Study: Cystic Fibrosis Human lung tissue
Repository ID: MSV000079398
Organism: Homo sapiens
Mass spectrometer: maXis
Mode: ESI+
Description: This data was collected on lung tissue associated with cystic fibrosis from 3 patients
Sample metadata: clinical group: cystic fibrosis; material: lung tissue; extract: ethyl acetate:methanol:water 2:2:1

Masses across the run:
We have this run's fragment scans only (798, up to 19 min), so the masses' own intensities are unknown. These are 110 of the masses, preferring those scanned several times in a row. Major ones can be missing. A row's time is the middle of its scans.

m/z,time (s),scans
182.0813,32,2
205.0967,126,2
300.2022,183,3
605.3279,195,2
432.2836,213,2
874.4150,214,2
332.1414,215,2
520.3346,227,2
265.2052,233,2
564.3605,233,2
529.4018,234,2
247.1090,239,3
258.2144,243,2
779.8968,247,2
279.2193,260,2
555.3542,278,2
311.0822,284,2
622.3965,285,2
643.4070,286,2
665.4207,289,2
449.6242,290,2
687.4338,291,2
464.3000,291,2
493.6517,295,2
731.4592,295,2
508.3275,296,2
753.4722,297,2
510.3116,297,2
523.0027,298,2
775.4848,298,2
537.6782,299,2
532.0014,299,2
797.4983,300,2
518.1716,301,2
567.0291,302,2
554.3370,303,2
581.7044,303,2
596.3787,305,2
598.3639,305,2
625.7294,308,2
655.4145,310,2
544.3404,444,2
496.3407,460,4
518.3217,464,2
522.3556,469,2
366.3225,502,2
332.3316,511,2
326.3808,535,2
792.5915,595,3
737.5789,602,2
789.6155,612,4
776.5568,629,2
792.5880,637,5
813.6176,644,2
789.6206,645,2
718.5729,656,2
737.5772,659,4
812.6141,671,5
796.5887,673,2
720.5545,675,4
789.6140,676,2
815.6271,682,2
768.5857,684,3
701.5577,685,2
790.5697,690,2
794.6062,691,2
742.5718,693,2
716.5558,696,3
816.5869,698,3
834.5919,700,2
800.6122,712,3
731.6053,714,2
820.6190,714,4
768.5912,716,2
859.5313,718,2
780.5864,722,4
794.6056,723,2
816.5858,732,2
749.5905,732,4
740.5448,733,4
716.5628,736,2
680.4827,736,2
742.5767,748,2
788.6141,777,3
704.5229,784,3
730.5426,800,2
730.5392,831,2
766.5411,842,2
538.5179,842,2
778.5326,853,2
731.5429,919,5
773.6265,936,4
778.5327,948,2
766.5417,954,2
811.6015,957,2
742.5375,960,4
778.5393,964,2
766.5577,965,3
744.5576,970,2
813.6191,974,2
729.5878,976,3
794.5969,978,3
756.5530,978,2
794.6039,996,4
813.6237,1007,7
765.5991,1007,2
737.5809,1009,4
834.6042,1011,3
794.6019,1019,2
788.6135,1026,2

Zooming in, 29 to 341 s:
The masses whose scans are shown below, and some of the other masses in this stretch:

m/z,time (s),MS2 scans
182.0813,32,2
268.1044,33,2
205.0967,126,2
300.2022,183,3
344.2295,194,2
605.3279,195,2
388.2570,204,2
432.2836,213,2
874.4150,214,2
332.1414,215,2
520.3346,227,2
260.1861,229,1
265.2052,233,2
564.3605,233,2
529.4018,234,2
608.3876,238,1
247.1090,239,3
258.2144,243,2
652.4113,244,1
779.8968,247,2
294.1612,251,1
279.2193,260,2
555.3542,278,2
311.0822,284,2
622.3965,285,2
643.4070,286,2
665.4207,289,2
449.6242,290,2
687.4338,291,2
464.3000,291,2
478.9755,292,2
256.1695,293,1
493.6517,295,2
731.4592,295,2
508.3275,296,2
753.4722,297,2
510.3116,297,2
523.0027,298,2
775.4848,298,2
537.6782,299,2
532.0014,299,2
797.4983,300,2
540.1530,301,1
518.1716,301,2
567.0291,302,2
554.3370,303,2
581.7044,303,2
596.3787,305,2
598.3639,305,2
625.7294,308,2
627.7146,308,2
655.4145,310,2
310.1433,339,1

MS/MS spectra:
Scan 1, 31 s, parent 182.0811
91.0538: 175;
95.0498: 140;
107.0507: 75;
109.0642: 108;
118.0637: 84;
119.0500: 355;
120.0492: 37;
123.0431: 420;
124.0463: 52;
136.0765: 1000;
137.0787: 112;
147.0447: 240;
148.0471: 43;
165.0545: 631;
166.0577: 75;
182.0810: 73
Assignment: The ion is C9H12NO3+. Class: Carboxylic acids and derivatives.
Peak formulas, by exact mass:
- 91.0538 C7H7+
- 95.0498 C6H7O+
- 107.0507 C7H7O+
- 109.0642 C7H9O+
- 118.0637 C8H8N+
- 119.0500 C8H7O+
- 123.0431 C7H7O2+
- 136.0765 C8H10NO+
- 147.0447 C9H7O2+
- 165.0545 C9H9O3+
- 182.0810 C9H12NO3+ (precursor)

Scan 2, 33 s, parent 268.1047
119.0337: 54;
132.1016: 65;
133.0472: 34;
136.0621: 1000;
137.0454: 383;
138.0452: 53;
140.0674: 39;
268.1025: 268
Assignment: Likely Adenosine, Nc1ncnc2c1ncn2C1OC(CO)C(O)C1O (C10H13N5O4, [M+H]+). Class: Purine nucleosides.
Candidates for C10H13N5O4 [M+H]+, with the chance of each:
- Adenosine, Nc1ncnc2c1ncn2C1OC(CO)C(O)C1O (83%)
- other (17%)
Peak formulas, by exact mass:
- 136.0621 C5H6N5+ protonated adenine
- 137.0454 C5H5N4O+
- 268.1025 C10H14N5O4+ (precursor)

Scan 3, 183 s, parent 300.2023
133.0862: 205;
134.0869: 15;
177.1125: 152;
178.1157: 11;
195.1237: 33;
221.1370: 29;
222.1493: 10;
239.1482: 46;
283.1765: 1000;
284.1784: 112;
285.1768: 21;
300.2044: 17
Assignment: C12H26O7, seen as [M+NH4]+; assigned to Hexaethylene glycol, OCCOCCOCCOCCOCCOCCO. Class: Organooxygen compounds.
Candidates for C12H26O7 [M+NH4]+, with the chance of each:
- Hexaethylene glycol, OCCOCCOCCOCCOCCOCCO (96%)
- other (4%)
Peak formulas, by exact mass:
- 133.0862 C6H13O3+ (piece *CCOCCOCCO)
- 239.1482 C10H23O6+ (piece *OCCOCCOCCOCCOCCO)
- 283.1765 C12H27O7+
- 300.2044 C12H30NO7+ (precursor)

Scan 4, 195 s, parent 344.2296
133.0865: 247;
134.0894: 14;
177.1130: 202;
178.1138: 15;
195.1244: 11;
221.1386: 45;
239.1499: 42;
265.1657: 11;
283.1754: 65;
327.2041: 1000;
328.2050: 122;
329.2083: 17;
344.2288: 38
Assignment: C14H30O8, seen as [M+NH4]+; assigned to heptaethylene glycol, OCCOCCOCCOCCOCCOCCOCCO. Class: Organooxygen compounds.
Candidates for C14H30O8 [M+NH4]+, with the chance of each:
- heptaethylene glycol, OCCOCCOCCOCCOCCOCCOCCO (96%)
- other (4%)
Peak formulas, by exact mass:
- 133.0865 C6H13O3+ (piece *CCOCCOCCO)
- 177.1130 C8H17O4+ (piece *CCOCCOCCOCCO)
- 239.1499 C10H23O6+ (piece *OCCOCCOCCOCCOCCO)
- 283.1754 C12H27O7+ (piece *OCCOCCOCCOCCOCCOCCO)
- 327.2041 C14H31O8+
- 344.2288 C14H34NO8+ (precursor)

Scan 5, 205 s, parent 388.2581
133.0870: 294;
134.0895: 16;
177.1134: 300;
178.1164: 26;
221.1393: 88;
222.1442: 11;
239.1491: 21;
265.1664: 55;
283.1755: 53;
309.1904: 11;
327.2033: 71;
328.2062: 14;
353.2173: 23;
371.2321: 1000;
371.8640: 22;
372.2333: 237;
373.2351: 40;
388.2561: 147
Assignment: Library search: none. Ranked ion formulas (unconfirmed): C20H35N3NaO3+, score 0.21. Precursor loses NH3 to 371.2321.

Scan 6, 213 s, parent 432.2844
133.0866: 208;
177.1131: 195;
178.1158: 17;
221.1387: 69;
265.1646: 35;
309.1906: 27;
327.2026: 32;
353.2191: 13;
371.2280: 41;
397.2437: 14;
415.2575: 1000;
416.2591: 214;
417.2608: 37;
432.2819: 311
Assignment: Likely Nonaethylene glycol, OCCOCCOCCOCCOCCOCCOCCOCCOCCO (C18H38O10, [M+NH4]+). Class: Organooxygen compounds.
Candidates for C18H38O10 [M+NH4]+, with the chance of each:
- Nonaethylene glycol, OCCOCCOCCOCCOCCOCCOCCOCCOCCO (86%)
- other (14%)
Peak formulas, by exact mass:
- 133.0866 C6H13O3+ (piece *CCOCCOCCO)
- 177.1131 C8H17O4+ (piece *CCOCCOCCOCCO)
- 221.1387 C10H21O5+ (piece *CCOCCOCCOCCOCCO)
- 371.2280 C16H35O9+ (piece *OCCOCCOCCOCCOCCOCCOCCOCCO)
- 415.2575 C18H39O10+
- 432.2819 C18H42NO10+ (precursor)

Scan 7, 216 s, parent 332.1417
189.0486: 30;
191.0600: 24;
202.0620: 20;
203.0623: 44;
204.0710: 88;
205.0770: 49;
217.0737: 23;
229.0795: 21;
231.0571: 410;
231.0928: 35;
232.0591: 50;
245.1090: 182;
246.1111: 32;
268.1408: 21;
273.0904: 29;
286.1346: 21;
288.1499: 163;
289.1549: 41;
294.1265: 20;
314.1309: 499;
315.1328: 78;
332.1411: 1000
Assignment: C17H19FN3O3+; most likely C17H18FN3O3 as [M+H]+. No structure assigned.
Peak formulas, by exact mass:
- 191.0600 C10H8FN2O+
- 229.0795 C13H10FN2O+
- 231.0571 C12H8FN2O2+
- 273.0904 C16H14FO3+
- 286.1346 C16H17FN3O+
- 288.1499 C16H19FN3O+
- 314.1309 C17H17FN3O2+
- 332.1411 C17H19FN3O3+ (precursor)

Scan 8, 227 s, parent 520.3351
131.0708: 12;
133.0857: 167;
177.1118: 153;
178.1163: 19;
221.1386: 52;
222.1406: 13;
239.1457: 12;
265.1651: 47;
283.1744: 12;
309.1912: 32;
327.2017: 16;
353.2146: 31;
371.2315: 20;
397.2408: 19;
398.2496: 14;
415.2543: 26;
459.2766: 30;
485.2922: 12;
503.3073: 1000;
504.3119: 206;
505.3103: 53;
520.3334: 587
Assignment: Likely undecaethylene glycol, OCCOCCOCCOCCOCCOCCOCCOCCOCCOCCOCCO (C22H46O12, [M+NH4]+). Class: Organooxygen compounds.
Candidates for C22H46O12 [M+NH4]+, with the chance of each:
- undecaethylene glycol, OCCOCCOCCOCCOCCOCCOCCOCCOCCOCCOCCO (84%)
- other (16%)
Peak formulas, by exact mass:
- 133.0857 C6H13O3+ (piece *CCOCCOCCO)
- 177.1118 C8H17O4+ (piece *CCOCCOCCOCCO)
- 221.1386 C10H21O5+ (piece *CCOCCOCCOCCOCCO)
- 265.1651 C12H25O6+ (piece *CCOCCOCCOCCOCCOCCO)
- 503.3073 C22H47O12+
- 520.3334 C22H50NO12+ (precursor)

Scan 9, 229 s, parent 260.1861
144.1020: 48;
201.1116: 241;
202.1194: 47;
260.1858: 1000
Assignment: Tentative composition C13H26NO4+.
Peak formulas, by exact mass:
- 144.1020 C7H14NO2+
- 201.1116 C10H17O4+
- 260.1858 C13H26NO4+ (precursor)

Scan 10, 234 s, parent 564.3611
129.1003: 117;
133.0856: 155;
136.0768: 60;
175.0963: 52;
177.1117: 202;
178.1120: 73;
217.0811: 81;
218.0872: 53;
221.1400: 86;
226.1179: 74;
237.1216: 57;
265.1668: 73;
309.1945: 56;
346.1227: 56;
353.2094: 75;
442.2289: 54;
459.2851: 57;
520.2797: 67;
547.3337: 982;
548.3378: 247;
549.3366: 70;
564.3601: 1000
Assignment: Likely dodecaethylene glycol, OCCOCCOCCOCCOCCOCCOCCOCCOCCOCCOCCOCCO (C24H50O13, [M+NH4]+).
Candidates for C24H50O13 [M+NH4]+, with the chance of each:
- dodecaethylene glycol, OCCOCCOCCOCCOCCOCCOCCOCCOCCOCCOCCOCCO (76%)
- other (24%)
Peak formulas, by exact mass:
- 133.0856 C6H13O3+ (piece *CCOCCOCCO)
- 175.0963 C8H15O4+
- 177.1117 C8H17O4+ (piece *CCOCCOCCOCCO)
- 221.1400 C10H21O5+ (piece *CCOCCOCCOCCOCCO)
- 547.3337 C24H51O13+
- 564.3601 C24H54NO13+ (precursor)

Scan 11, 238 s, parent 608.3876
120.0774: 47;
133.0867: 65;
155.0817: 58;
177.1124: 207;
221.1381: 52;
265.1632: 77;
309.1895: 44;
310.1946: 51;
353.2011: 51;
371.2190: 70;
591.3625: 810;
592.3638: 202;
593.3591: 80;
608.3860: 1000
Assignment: Likely HO-PEG13-OH, OCCOCCOCCOCCOCCOCCOCCOCCOCCOCCOCCOCCOCCO (C26H54O14, [M+NH4]+).
Candidates for C26H54O14 [M+NH4]+, with the chance of each:
- HO-PEG13-OH, OCCOCCOCCOCCOCCOCCOCCOCCOCCOCCOCCOCCOCCO (72%)
- other (28%)
Peak formulas, by exact mass:
- 133.0867 C6H13O3+ (piece *CCOCCOCCO)
- 177.1124 C8H17O4+ (piece *CCOCCOCCOCCO)
- 221.1381 C10H21O5+ (piece *CCOCCOCCOCCOCCO)
- 265.1632 C12H25O6+ (piece *CCOCCOCCOCCOCCOCCO)
- 309.1895 C14H29O7+ (piece *CCOCCOCCOCCOCCOCCOCCO)
- 591.3625 C26H55O14+
- 608.3860 C26H58NO14+ (precursor)

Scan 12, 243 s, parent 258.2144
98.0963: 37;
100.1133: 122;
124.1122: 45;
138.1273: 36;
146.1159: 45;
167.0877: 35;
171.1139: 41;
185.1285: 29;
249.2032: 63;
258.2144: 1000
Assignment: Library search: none. No formula scored well.

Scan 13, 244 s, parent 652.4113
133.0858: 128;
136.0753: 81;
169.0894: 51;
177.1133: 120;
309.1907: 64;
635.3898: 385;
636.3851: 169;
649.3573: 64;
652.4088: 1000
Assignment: The ion is C28H62NO15+.
Peak formulas, by exact mass:
- 133.0858 C6H13O3+
- 177.1133 C8H17O4+
- 309.1907 C14H29O7+
- 635.3898 C28H59O15+
- 636.3851 C27H58NO15+
- 652.4088 C28H62NO15+ (precursor)

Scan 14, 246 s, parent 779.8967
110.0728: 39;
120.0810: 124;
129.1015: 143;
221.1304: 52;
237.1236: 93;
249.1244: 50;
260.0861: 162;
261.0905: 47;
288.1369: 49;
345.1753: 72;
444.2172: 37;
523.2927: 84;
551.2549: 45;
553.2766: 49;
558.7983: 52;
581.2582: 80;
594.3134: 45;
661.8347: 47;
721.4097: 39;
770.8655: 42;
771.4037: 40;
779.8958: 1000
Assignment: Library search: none. No formula scored well. Low-mass fragments fit 120.0810 C8H10N+. Often a marker: 120.0810 (phenylalanine immonium); isomers are possible.

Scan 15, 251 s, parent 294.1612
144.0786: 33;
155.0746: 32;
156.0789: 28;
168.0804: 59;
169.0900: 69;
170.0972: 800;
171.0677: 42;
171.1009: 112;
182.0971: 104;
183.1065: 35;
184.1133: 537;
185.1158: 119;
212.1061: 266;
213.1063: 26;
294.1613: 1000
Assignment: Putatively ondansetron (C18H19N3O, [M+H]+): n1(C)c2c(c3ccccc31)C(=O)C(Cn1ccnc1C)CC2.
Peak formulas, by exact mass:
- 168.0804 C12H10N+
- 170.0972 C12H12N+
- 182.0971 C13H12N+
- 184.1133 C13H14N+
- 212.1061 C14H14NO+ (piece *CC1CCc2c(c3ccccc3n2C)C1=O)
- 294.1613 C18H20N3O+ (precursor)

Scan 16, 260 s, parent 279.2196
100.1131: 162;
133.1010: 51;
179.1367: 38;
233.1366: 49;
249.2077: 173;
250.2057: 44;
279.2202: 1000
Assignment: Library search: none. No formula scored well. Precursor loses CH2O to 249.2077. Low-mass fragments fit 100.1131 C6H14N+.

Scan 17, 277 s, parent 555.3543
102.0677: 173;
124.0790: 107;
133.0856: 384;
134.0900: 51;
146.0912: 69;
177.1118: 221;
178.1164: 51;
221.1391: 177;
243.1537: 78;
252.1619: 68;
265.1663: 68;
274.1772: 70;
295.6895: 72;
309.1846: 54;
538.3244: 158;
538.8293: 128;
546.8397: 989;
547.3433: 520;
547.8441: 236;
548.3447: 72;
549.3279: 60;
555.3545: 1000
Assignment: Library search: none. No formula scored well. Precursor loses NH3 to 538.3244. Low-mass fragments fit 146.0912 C5H12N3O2+.

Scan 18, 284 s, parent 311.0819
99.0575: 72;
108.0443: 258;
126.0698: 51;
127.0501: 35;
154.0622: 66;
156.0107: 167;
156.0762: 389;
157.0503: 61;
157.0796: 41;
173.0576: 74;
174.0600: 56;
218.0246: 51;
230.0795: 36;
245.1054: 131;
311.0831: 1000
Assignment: Likely Sulfadimethoxine, COc1cc(NS(=O)(=O)c2ccc(N)cc2)nc(OC)n1 (C12H14N4O4S, [M+H]+).
Candidates for C12H14N4O4S [M+H]+, with the chance of each:
- Sulfadimethoxine, COc1cc(NS(=O)(=O)c2ccc(N)cc2)nc(OC)n1 (76%)
- sulphamoprine, COc1cc(OC)nc(NS(=O)(=O)c2ccc(N)cc2)n1 (9%)
- Sulfadoxine, COc1ncnc(NS(=O)(=O)c2ccc(N)cc2)c1OC (5%)
- other (10%)
Peak formulas, by exact mass:
- 108.0443 C6H6NO+
- 127.0501 C5H7N2O2+
- 154.0622 C6H8N3O2+ (piece *Nc1cc(OC)nc(OC)n1)
- 156.0107 C6H6NO2S+ (piece *S(=O)(=O)c1ccc(N)cc1)
- 156.0762 C6H10N3O2+ (piece *Nc1cc(OC)nc(OC)n1)
- 174.0600 C7H12NO2S+
- 218.0246 C6H8N3O4S+ (piece *S(=O)(=O)Nc1cc(OC)nc(OC)n1)
- 245.1054 C12H13N4O2+
- 311.0831 C12H15N4O4S+ (precursor)

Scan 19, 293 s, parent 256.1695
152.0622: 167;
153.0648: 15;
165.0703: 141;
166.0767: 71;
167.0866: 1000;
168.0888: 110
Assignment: The ion is C17H22NO+. Class: Benzene and substituted derivatives.
Peak formulas, by exact mass:
- 167.0866 C13H11+

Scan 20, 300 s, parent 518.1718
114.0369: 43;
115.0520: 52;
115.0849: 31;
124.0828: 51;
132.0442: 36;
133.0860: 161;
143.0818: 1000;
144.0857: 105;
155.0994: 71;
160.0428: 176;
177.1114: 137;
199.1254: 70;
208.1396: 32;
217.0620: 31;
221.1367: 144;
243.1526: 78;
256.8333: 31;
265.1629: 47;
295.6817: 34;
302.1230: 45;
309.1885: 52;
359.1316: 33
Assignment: piperacillin, CCN1CCN(C(=O)NC(C(=O)NC2C(=O)N3C2SC(C)(C)C3C(=O)O)c2ccccc2)C(=O)C1=O or a close isomer (C23H27N5O7S, [M+H]+).
Candidates, with the chance of each:
- piperacillin, CCN1CCN(C(=O)NC(C(=O)NC2C(=O)N3C2SC(C)(C)C3C(=O)O)c2ccccc2)C(=O)C1=O as [M+H]+ (42%)
- CCN1CCN(C(=O)N2C(=O)C(C3NC(C(=O)O)C(C)(C)S3)NC(=O)C2c2ccccc2)C(=O)C1=O as [M+H]+ (5%)
- CCN1CCN(C(=O)NC(C(=O)NC(C(=O)O)C2NC(C(=O)O)C(C)(C)S2)c2ccccc2)C(=O)C1=O as [M+H-H2O]+ (3%)
- other (50%)
Peak formulas, by exact mass:
- 114.0369 C5H8NS+
- 133.0860 C6H13O3+
- 143.0818 C6H11N2O2+
- 160.0428 C6H10NO2S+
- 177.1114 C8H17O4+
- 199.1254 C10H19N2S+

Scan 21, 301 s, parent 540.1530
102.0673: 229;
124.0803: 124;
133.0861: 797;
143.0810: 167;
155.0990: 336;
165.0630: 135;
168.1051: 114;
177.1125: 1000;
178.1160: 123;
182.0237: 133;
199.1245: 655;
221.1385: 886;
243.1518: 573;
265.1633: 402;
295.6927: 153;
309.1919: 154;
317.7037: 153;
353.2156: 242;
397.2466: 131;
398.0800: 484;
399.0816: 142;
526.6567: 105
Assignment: Comes out with scan 20, and together they fit one molecule, C23H27N5O7S, as [M+H]+ there and [M+Na]+ here. Likely piperacillin, CCN1CCN(C(=O)NC(C(=O)NC2C(=O)N3C2SC(C)(C)C3C(=O)O)c2ccccc2)C(=O)C1=O or a close isomer (C23H27N5O7S, [M+Na]+).
Candidates for C23H27N5O7S [M+Na]+, with the chance of each:
- piperacillin, CCN1CCN(C(=O)NC(C(=O)NC2C(=O)N3C2SC(C)(C)C3C(=O)O)c2ccccc2)C(=O)C1=O (49%)
- CCN1CCN(C(=O)NCC(=O)N(c2ccccc2)C2C(=O)N3C2SC(C)(C)C3C(=O)O)C(=O)C1=O (5%)
- CCN1CCN(C(=O)NC(C(=O)NC2=CNC(C(=O)O)C(C)(C)SC2=O)c2ccccc2)C(=O)C1=O (4%)
- CCN1CCN(C(=O)NC(C(=O)NC2(C(=O)O)N3C(=O)CC3SC2(C)C)c2ccccc2)C(=O)C1=O (4%)
- CCN1CCN(C(=O)NN(C(=O)Cc2ccccc2)C2C(=O)N3C2SC(C)(C)C3C(=O)O)C(=O)C1=O (4%)
- other (34%)
Peak formulas, by exact mass:
- 102.0673 C3H8N3O+
- 133.0861 C6H13O3+
- 143.0810 C6H11N2O2+

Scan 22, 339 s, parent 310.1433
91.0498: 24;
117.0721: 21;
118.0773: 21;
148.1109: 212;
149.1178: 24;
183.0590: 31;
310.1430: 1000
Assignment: Likely Fluoxetine, CNCCC(Oc1ccc(C(F)(F)F)cc1)c1ccccc1 (C17H18F3NO, [M+H]+). Class: Benzene and substituted derivatives.
Candidates for C17H18F3NO [M+H]+, with the chance of each:
- Fluoxetine, CNCCC(Oc1ccc(C(F)(F)F)cc1)c1ccccc1 (89%)
- other (11%)
Peak formulas, by exact mass:
- 117.0721 C6H10FO+
- 148.1109 C10H14N+ (piece *C(CCNC)c1ccccc1)
- 310.1430 C17H19F3NO+ (precursor)

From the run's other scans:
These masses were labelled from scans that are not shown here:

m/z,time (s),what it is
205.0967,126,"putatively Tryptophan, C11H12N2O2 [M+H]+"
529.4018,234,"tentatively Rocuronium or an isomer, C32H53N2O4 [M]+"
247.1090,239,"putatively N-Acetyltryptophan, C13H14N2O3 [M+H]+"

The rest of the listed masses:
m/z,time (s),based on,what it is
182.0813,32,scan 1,C9H12NO3+
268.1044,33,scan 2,"likely Adenosine, C10H13N5O4 [M+H]+"
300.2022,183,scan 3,"Hexaethylene glycol, C12H26O7 [M+NH4]+, usually a lab contaminant"
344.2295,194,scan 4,"heptaethylene glycol, C14H30O8 [M+NH4]+, usually a lab contaminant"
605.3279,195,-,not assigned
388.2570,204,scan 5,not assigned
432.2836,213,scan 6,"likely Nonaethylene glycol, C18H38O10 [M+NH4]+, usually a lab contaminant"
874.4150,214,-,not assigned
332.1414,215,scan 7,probably C17H18FN3O3 [M+H]+
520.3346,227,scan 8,"likely undecaethylene glycol, C22H46O12 [M+NH4]+, usually a lab contaminant"
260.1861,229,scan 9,tentatively C13H26NO4+
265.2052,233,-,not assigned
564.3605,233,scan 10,"likely dodecaethylene glycol, C24H50O13 [M+NH4]+, usually a lab contaminant"
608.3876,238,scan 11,"likely HO-PEG13-OH, C26H54O14 [M+NH4]+, usually a lab contaminant"
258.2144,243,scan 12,not assigned
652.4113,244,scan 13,C28H62NO15+
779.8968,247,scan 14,not assigned
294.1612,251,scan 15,"putatively ondansetron, C18H19N3O [M+H]+"
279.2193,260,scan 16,not assigned
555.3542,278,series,"probably an ethoxylated polymer, one of a series 44.026 Da apart in neutral mass"
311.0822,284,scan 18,"likely Sulfadimethoxine, C12H14N4O4S [M+H]+, often an added standard"
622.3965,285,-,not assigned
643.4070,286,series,"probably an ethoxylated polymer, one of a series 44.026 Da apart in neutral mass"
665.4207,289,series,"probably an ethoxylated polymer, one of a series 44.026 Da apart in neutral mass"
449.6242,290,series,"probably an ethoxylated polymer, one of a series 44.026 Da apart in neutral mass"
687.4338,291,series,"probably an ethoxylated polymer, one of a series 44.026 Da apart in neutral mass"
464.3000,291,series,"probably an ethoxylated polymer, one of a series 44.026 Da apart in neutral mass"
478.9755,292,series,"probably an ethoxylated polymer, one of a series 44.026 Da apart in neutral mass"
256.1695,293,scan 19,C17H22NO+
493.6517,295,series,"probably an ethoxylated polymer, one of a series 44.026 Da apart in neutral mass"
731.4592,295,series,"probably an ethoxylated polymer, one of a series 44.026 Da apart in neutral mass"
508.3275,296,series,"probably an ethoxylated polymer, one of a series 44.026 Da apart in neutral mass"
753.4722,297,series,"probably an ethoxylated polymer, one of a series 44.026 Da apart in neutral mass"
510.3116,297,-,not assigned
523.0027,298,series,"probably an ethoxylated polymer, one of a series 44.026 Da apart in neutral mass"
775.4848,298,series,"probably an ethoxylated polymer, one of a series 44.026 Da apart in neutral mass"
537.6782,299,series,"probably an ethoxylated polymer, one of a series 44.026 Da apart in neutral mass"
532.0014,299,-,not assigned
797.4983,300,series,"probably an ethoxylated polymer, one of a series 44.026 Da apart in neutral mass"
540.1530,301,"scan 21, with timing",probably [M+Na]+ of the molecule that gives 518.1716 (piperacillin or an isomer)
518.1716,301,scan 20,"piperacillin or an isomer, C23H27N5O7S [M+H]+"
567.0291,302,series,"probably an ethoxylated polymer, one of a series 44.026 Da apart in neutral mass"
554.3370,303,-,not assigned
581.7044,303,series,"probably an ethoxylated polymer, one of a series 44.026 Da apart in neutral mass"
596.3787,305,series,"probably an ethoxylated polymer, one of a series 44.026 Da apart in neutral mass"
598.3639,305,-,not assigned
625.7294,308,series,"probably an ethoxylated polymer, one of a series 44.026 Da apart in neutral mass"
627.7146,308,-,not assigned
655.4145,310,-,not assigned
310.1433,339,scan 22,"likely Fluoxetine, C17H18F3NO [M+H]+"

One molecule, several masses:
- At 301 s, 2 masses probably come from one molecule, piperacillin or an isomer (C23H27N5O7S): 518.1716 [M+H]+ and 540.1530 [M+Na]+.